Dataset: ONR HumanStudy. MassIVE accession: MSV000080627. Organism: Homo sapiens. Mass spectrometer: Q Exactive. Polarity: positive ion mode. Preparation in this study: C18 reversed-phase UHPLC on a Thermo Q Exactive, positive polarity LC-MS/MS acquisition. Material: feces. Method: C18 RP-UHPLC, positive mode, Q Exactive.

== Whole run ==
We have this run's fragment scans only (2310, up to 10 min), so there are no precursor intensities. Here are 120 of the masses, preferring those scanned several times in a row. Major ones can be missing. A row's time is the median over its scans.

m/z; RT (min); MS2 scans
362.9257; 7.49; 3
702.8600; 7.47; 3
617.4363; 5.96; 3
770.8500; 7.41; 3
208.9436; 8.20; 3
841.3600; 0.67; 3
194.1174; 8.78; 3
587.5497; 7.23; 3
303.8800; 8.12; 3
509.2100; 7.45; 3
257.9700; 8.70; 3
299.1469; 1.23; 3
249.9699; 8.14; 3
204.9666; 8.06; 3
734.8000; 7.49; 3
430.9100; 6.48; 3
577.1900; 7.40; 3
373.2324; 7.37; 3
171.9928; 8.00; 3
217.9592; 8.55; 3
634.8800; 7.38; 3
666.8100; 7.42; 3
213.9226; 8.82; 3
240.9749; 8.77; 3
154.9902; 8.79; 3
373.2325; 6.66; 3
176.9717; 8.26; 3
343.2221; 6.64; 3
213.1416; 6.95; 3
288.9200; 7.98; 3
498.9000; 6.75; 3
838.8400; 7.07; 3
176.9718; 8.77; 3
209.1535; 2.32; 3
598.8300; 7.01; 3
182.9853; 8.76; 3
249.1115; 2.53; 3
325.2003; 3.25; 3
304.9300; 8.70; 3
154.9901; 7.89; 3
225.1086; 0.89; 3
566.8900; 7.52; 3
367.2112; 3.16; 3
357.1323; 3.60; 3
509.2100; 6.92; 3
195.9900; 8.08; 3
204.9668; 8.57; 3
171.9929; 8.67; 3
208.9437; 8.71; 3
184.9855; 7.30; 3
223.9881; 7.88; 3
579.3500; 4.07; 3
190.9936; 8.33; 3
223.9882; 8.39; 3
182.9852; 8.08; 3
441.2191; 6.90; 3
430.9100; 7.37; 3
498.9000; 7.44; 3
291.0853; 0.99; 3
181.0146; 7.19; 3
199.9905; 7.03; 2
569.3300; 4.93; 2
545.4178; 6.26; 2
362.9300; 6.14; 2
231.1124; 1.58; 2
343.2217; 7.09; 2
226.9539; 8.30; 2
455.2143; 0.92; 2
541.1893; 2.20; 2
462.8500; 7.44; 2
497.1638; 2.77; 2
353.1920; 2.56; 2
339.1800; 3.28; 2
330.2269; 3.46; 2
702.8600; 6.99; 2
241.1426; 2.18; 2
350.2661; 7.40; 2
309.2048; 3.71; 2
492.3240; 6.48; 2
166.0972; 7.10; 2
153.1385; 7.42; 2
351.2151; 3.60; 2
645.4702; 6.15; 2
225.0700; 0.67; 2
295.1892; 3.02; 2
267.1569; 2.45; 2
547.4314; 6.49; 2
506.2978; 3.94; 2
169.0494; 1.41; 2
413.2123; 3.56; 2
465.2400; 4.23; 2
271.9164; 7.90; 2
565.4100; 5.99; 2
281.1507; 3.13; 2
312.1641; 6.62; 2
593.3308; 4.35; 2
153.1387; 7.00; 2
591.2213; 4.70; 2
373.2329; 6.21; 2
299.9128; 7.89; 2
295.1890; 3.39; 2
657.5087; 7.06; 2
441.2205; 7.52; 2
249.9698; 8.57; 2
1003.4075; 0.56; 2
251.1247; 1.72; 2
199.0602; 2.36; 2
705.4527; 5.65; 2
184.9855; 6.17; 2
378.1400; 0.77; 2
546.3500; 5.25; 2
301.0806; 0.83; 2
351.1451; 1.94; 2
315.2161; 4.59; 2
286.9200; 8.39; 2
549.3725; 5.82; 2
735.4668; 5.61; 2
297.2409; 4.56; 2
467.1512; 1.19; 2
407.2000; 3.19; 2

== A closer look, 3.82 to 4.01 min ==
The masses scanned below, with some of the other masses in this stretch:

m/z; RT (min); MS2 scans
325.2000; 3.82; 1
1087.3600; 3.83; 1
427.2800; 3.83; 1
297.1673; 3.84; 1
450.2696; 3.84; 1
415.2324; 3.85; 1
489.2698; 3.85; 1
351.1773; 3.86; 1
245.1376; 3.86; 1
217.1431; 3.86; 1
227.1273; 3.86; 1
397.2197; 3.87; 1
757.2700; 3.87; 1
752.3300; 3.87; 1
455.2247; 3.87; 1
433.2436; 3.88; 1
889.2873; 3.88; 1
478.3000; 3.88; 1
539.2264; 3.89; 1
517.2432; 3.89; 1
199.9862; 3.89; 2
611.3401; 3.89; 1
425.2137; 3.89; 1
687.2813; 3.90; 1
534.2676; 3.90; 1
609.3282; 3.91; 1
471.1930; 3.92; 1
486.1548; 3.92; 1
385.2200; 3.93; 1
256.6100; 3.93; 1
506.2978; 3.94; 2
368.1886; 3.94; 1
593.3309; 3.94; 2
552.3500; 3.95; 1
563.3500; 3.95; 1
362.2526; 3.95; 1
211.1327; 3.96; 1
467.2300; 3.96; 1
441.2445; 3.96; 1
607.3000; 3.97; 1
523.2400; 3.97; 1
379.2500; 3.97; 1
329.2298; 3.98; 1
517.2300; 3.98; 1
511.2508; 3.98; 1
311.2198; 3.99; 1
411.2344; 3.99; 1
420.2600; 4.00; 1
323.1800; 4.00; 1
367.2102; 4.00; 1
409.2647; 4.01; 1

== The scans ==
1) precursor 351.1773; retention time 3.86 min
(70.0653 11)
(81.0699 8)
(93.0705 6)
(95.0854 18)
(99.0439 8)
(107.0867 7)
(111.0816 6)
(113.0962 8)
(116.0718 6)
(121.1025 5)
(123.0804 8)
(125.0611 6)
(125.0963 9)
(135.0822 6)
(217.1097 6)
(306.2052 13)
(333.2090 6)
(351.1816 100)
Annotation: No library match. Formula: undetermined. Small ions: 95.0854 C7H11+, 93.0705 C7H9+, 81.0699 C6H9+, 70.0653 C4H8N+. Commonly read as 70.0653 (proline immonium), though other structures fit.

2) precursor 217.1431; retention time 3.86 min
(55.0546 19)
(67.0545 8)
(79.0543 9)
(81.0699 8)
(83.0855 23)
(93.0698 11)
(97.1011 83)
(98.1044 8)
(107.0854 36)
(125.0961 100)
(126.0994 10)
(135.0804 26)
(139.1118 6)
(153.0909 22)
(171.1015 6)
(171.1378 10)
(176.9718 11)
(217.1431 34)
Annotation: Assigned product ions: 135.0804 C9H11O+, 107.0854 C8H11+, 97.1011 C7H13+. [M+H]+ of C11H20O4; best candidate, uncertain: azelaic acid monoethyl ester, CCOC(=O)CCCCCCCC(=O)O. Estimated probability 0.54.
Possible structures for C11H20O4 [M+H]+ (probability):
azelaic acid monoethyl ester, CCOC(=O)CCCCCCCC(=O)O, p=0.54
Undecanedioic acid, O=C(O)CCCCCCCCCC(=O)O, p=0.03
not listed, p=0.43

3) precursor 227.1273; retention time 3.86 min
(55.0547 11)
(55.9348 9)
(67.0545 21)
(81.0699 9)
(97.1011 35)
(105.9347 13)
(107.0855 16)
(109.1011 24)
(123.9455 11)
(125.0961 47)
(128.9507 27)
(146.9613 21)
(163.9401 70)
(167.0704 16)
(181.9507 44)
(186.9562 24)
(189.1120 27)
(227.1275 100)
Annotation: Fragments: 189.1120 C9H17O4+, 109.1011 C8H13+, 97.1011 C7H13+. Best ion formula, uncertain: C12H19O4+. May be an in-source fragment. Estimated probability 0.77.

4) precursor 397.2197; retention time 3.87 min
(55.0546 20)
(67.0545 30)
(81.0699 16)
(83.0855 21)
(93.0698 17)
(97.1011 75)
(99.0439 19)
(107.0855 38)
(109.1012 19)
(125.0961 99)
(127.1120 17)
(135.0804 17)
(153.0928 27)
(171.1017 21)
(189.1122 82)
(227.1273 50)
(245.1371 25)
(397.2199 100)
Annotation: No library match. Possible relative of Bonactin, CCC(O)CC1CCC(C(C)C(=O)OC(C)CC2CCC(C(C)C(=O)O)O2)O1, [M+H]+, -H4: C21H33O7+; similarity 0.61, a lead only. Ranked ion formulas (unconfirmed): C21H33O7+ 0.16. Small ions: 107.0855 C8H11+, 97.1011 C7H13+, 83.0855 C6H11+, 67.0545 C5H7+, 55.0546 C4H7+.

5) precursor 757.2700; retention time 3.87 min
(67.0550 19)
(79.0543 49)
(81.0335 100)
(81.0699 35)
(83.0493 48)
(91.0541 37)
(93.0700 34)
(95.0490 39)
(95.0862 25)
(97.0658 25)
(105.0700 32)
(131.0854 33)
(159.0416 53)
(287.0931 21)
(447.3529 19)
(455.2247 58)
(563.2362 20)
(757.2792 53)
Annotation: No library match. Formula: undetermined. Small ions: 131.0854 C10H11+, 93.0700 C7H9+, 91.0541 C7H7+, 81.0699 C6H9+, 79.0543 C6H7+. Commonly read as 91.0541 (benzyl or tropylium), though other structures fit.

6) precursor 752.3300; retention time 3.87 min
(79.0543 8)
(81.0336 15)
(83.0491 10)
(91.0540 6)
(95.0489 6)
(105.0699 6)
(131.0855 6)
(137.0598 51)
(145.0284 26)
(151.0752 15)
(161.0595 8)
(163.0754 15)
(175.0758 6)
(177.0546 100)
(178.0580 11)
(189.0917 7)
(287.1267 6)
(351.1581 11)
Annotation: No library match. Ranked ion formulas (unconfirmed): C33H54NO18+ 0.22. Small ions: 131.0855 C10H11+, 105.0699 C8H9+, 91.0540 C7H7+, 79.0543 C6H7+.

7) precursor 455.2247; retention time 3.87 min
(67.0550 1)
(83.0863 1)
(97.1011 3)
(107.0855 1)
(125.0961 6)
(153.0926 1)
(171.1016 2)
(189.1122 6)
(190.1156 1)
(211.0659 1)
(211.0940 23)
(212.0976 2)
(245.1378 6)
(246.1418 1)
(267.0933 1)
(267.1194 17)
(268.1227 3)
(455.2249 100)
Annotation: Assigned product ions: 267.1194 C12H20NaO5+, 211.0940 C9H16NaO4+. Best ion formula, uncertain: C21H36NaO9+.

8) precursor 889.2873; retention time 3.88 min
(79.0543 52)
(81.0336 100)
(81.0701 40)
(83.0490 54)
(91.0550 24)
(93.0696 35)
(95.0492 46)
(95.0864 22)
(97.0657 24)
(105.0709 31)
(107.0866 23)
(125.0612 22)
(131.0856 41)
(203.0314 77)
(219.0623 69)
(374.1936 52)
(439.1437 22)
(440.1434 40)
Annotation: Ion C44H50NaO18+, likely [M+Na]+ of C44H50O18; structure open. Another ion of the same compound would help confirm this. Estimated probability 0.72.

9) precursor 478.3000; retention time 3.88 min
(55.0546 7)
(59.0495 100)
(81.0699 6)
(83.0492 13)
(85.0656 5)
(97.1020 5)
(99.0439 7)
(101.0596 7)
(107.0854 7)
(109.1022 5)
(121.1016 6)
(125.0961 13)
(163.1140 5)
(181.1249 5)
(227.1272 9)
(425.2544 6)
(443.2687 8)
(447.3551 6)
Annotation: Assigned product ions: 227.1272 C12H19O4+, 83.0492 C5H7O+, 59.0495 C3H7O+. Ion C23H44NO9+, likely [M+NH4]+ of C23H40O9; structure open. Estimated probability 0.86.

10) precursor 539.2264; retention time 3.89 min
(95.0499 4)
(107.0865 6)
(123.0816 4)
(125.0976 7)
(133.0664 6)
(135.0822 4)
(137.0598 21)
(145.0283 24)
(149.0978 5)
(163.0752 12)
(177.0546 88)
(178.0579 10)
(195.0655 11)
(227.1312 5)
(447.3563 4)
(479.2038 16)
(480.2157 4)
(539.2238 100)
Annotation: Fragment formulas: 177.0546 C10H9O3+, 145.0283 C9H5O2+, 137.0598 C8H9O2+. [M+H]+ of C30H34O9, probably Hanultarin, COc1cc(C=CC(=O)OCC(Cc2ccc(O)c(OC)c2)C(CO)Cc2ccc(O)c(OC)c2)ccc1O. Estimated probability 0.70. Likely class: Dibenzylbutane lignans.
Possible structures for C30H34O9 [M+H]+ (probability):
Hanultarin, COc1cc(C=CC(=O)OCC(Cc2ccc(O)c(OC)c2)C(CO)Cc2ccc(O)c(OC)c2)ccc1O, p=0.70
not listed, p=0.30

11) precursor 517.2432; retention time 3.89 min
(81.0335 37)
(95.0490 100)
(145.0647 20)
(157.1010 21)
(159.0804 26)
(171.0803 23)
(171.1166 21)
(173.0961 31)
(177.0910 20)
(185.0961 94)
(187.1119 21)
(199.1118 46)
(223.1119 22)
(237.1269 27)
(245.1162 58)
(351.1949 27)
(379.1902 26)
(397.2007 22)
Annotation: Assigned ions: 185.0961 C13H13O+, 95.0490 C6H7O+. Ion C28H37O9+, likely [M+H]+ of C28H36O9; structure open. Estimated probability 0.81.

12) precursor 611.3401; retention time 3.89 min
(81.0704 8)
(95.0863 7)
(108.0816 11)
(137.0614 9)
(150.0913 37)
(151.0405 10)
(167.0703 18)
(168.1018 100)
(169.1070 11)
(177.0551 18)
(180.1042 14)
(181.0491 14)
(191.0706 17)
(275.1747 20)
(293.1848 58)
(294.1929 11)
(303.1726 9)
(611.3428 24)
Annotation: Ion C33H47N4O7+, likely [M+H]+ of C33H46N4O7; structure open. A better scan would help confirm this. Estimated probability 0.75.

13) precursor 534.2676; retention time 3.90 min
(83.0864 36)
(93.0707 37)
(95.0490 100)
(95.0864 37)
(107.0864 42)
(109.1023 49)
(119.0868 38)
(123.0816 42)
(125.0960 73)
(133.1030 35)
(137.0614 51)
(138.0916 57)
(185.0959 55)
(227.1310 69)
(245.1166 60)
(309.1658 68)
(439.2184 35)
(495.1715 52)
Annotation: Comes out with scan 11, and together they fit one molecule, C28H36O9, as [M+H]+ there and [M+NH4]+ here. So this ion is probably C28H40NO9+.

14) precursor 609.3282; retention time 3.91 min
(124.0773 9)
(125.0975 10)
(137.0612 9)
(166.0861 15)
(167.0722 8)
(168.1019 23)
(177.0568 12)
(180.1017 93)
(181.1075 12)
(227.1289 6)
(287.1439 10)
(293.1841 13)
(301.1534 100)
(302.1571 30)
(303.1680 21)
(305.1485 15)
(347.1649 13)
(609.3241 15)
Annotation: Fragment formulas: 305.1485 C16H21N2O4+, 301.1534 C17H21N2O3+, 180.1017 C10H14NO2+, 168.1019 C9H14NO2+. Best ion formula, uncertain: C33H45N4O7+. Estimated probability 0.69. Likely class: Tetrapyrroles and derivatives.
Possible structures for C33H44N4O7 [M+H]+ (probability):
C=CC1=C(C)C(Cc2[nH]c(Cc3[nH]c(CC4NC(=O)C(C)C4CCO)c(C)c3CCC(=O)O)c(CCC(=O)O)c2C)NC1=O, p=0.19
CCC1=C(C)C(O)(Cc2[nH]c(Cc3[nH]c(CC4NC(=O)C(C)=C4CC)c(C)c3CCC(=O)O)c(CCC(=O)O)c2C)NC1=O, p=0.04
not listed, p=0.77

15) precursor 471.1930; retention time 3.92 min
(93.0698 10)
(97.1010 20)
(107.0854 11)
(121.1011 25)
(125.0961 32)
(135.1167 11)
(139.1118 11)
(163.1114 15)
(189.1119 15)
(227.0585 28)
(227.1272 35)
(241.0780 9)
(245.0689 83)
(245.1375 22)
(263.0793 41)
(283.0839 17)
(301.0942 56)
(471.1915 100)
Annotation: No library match. Formula: undetermined. Small ions: 135.1167 C10H15+, 121.1011 C9H13+, 107.0854 C8H11+, 97.1010 C7H13+, 93.0698 C7H9+.

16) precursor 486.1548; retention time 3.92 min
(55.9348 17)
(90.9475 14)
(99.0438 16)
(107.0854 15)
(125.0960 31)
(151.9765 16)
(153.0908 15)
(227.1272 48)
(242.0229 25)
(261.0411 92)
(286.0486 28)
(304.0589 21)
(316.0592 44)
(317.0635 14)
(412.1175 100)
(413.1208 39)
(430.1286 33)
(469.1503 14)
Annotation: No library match. Ranked ion formulas (unconfirmed): C28H24NO7+ 0.79. Top candidate: [M+H]+ of C28H23NO7. Small ions: 107.0854 C8H11+.

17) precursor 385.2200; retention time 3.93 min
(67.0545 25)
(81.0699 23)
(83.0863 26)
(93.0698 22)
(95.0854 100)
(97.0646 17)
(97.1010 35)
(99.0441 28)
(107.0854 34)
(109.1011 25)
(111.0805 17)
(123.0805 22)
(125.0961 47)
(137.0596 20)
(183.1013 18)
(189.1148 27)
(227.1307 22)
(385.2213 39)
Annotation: Best ion formula, uncertain: C20H33O7+. Another ion of the same compound would help confirm this. Estimated probability 0.86.

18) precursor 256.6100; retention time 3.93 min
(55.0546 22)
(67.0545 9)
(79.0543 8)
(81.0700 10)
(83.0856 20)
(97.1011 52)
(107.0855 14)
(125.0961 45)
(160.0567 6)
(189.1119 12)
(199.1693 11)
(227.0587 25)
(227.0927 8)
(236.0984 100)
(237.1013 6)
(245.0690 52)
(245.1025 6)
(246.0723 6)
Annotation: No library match. Formula: undetermined. Small ions: 55.0546 C4H7+.

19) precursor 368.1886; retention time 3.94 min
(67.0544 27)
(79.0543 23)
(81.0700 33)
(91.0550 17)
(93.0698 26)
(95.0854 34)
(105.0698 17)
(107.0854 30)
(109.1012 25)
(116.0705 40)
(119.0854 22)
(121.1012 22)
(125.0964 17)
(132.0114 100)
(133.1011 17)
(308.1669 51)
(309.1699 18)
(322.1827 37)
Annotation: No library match. Ranked ion formulas (unconfirmed): C19H30NO4S+ 0.85. Top candidate: [M+H]+ of C19H29NO4S. Assuming C19H30NO4S+: assigned ions: 308.1669 C17H26NO2S+, 132.0114 C4H6NO2S+. Losses from the precursor: CH2O2 to 322.1827, C2H4O2 to 308.1669.

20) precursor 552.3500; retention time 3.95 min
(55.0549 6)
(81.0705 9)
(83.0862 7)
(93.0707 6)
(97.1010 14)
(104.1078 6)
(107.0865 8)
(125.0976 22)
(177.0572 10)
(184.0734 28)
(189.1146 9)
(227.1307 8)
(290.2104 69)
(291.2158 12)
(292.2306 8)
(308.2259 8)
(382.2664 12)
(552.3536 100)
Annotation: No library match. Formula: undetermined. Small ions: 107.0865 C8H11+, 104.1078 C5H14NO+, 97.1010 C7H13+, 83.0862 C6H11+, 81.0705 C6H9+.

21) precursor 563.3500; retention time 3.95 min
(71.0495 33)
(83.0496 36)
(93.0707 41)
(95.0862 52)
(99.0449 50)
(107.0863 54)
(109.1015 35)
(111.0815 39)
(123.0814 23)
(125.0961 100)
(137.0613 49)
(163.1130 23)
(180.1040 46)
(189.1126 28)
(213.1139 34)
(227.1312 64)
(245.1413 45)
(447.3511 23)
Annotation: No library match. Formula: undetermined. Small ions: 111.0815 C7H11O+, 107.0863 C8H11+, 99.0449 C5H7O2+, 95.0862 C7H11+, 93.0707 C7H9+.

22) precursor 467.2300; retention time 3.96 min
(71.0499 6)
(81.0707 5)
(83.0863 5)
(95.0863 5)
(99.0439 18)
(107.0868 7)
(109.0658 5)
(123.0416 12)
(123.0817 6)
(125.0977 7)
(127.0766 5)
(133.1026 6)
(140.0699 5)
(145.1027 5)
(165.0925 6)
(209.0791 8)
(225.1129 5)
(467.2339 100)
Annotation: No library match. Formula: undetermined. Small ions: 109.0658 C7H9O+, 95.0863 C7H11+, 83.0863 C6H11+, 81.0707 C6H9+, 71.0499 C4H7O+.

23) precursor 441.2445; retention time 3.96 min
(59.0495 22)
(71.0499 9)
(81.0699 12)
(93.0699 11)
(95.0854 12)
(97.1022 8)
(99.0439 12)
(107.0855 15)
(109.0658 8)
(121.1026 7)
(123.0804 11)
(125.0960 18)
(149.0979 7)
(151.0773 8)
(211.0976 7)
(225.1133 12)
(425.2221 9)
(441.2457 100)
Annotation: Best ion formula, uncertain: C23H37O8+. May be an in-source fragment. Estimated probability 0.64.

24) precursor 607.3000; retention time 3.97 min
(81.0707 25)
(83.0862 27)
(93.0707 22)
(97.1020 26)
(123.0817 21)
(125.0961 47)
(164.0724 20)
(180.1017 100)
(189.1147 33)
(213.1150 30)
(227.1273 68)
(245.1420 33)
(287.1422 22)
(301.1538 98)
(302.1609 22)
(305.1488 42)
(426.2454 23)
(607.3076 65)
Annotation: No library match. Formula: undetermined. Small ions: 97.1020 C7H13+, 93.0707 C7H9+, 83.0862 C6H11+, 81.0707 C6H9+.

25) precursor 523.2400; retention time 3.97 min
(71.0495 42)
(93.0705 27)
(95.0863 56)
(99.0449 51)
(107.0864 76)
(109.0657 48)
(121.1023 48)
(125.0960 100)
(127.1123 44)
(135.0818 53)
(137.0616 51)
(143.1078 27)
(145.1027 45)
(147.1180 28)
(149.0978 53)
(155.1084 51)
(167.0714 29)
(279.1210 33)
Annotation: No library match. Formula: undetermined. Small ions: 127.1123 C8H15O+, 109.0657 C7H9O+, 107.0864 C8H11+, 99.0449 C5H7O2+, 95.0863 C7H11+.

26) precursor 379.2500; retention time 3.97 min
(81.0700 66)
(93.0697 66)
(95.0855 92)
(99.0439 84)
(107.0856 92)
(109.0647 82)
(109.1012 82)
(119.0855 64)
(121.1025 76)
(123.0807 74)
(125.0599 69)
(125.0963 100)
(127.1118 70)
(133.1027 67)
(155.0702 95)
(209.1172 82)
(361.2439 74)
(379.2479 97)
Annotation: Assigned ions: 209.1172 C12H17O3+, 155.0702 C8H11O3+, 109.1012 C8H13+, 107.0856 C8H11+, 99.0439 C5H7O2+, 95.0855 C7H11+. Ion C22H35O5+, likely [M+H]+ of C22H34O5; structure open. Estimated probability 0.81.

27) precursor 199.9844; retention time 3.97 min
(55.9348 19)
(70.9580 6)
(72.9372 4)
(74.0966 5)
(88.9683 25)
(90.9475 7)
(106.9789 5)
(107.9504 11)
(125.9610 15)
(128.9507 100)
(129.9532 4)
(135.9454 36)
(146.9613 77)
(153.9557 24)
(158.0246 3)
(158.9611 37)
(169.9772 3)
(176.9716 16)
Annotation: Likely inorganic or metal-containing ion. Estimated probability 0.80.

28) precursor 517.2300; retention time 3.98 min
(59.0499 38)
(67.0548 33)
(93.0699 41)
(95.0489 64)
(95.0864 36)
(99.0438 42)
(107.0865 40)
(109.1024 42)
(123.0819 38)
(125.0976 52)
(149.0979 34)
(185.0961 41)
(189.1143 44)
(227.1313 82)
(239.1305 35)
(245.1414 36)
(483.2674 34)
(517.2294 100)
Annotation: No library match. Formula: undetermined. Small ions: 107.0865 C8H11+, 95.0864 C7H11+, 93.0699 C7H9+, 67.0548 C5H7+, 59.0499 C3H7O+.

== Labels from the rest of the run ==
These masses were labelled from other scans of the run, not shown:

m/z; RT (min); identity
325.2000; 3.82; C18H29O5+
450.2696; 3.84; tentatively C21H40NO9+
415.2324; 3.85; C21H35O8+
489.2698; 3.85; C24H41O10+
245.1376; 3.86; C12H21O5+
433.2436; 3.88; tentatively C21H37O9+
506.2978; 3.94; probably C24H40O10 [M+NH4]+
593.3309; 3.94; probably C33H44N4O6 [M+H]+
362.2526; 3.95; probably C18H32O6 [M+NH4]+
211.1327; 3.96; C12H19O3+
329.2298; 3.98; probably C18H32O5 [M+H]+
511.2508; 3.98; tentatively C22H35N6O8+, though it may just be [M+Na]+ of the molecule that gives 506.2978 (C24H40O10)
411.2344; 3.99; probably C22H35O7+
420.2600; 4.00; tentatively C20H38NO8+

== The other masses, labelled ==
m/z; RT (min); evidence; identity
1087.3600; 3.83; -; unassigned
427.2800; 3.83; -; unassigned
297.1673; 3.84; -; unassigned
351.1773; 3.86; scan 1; unassigned
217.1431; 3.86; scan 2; tentatively azelaic acid monoethyl ester, C11H20O4 [M+H]+
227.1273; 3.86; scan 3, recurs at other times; tentatively C12H19O4+ (perhaps background, or a peak's tail)
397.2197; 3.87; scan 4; unassigned
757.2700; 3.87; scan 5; unassigned
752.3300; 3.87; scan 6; unassigned
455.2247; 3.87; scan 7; tentatively C21H36NaO9+
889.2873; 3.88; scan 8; probably C44H50O18 [M+Na]+
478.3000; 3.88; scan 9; probably C23H40O9 [M+NH4]+
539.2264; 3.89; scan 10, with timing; likely Hanultarin, C30H34O9 [M+H]+, though it may just be [M+Na]+ of the molecule that gives 517.2432 (C28H36O9)
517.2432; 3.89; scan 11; probably C28H36O9 [M+H]+
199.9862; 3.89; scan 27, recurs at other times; probably an inorganic or metal-containing ion (perhaps background, or a peak's tail)
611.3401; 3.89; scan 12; probably C33H46N4O7 [M+H]+
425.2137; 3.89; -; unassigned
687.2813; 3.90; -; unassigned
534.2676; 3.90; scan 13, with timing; probably [M+NH4]+ of the molecule that gives 517.2432 (C28H36O9)
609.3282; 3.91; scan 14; tentatively C33H45N4O7+
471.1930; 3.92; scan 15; unassigned
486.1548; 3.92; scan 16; unassigned
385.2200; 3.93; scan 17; tentatively C20H33O7+
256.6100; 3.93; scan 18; unassigned
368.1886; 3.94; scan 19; unassigned
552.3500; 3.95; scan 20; unassigned
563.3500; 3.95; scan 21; unassigned
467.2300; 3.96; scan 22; unassigned
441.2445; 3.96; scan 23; tentatively C23H37O8+
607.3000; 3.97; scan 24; unassigned
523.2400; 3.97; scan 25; unassigned
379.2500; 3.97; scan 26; probably C22H34O5 [M+H]+
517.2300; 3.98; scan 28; unassigned
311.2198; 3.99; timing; probably [M+H-H2O]+ of the molecule that gives 329.2298 (C18H32O5)
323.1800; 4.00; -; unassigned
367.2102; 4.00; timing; probably [M+Na]+ of the molecule that gives 362.2526 (C18H32O6)
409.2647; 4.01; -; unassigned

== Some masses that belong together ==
- At 3.89 min, 2 masses probably come from one molecule, C28H36O9: 517.2432 [M+H]+ and 534.2676 [M+NH4]+.
- At 3.95 min, 2 masses probably come from one molecule, C18H32O6: 362.2526 [M+NH4]+ and 367.2102 [M+Na]+.
- At 3.98 min, 2 masses probably come from one molecule, C18H32O5: 329.2298 [M+H]+ and 311.2198 [M+H-H2O]+.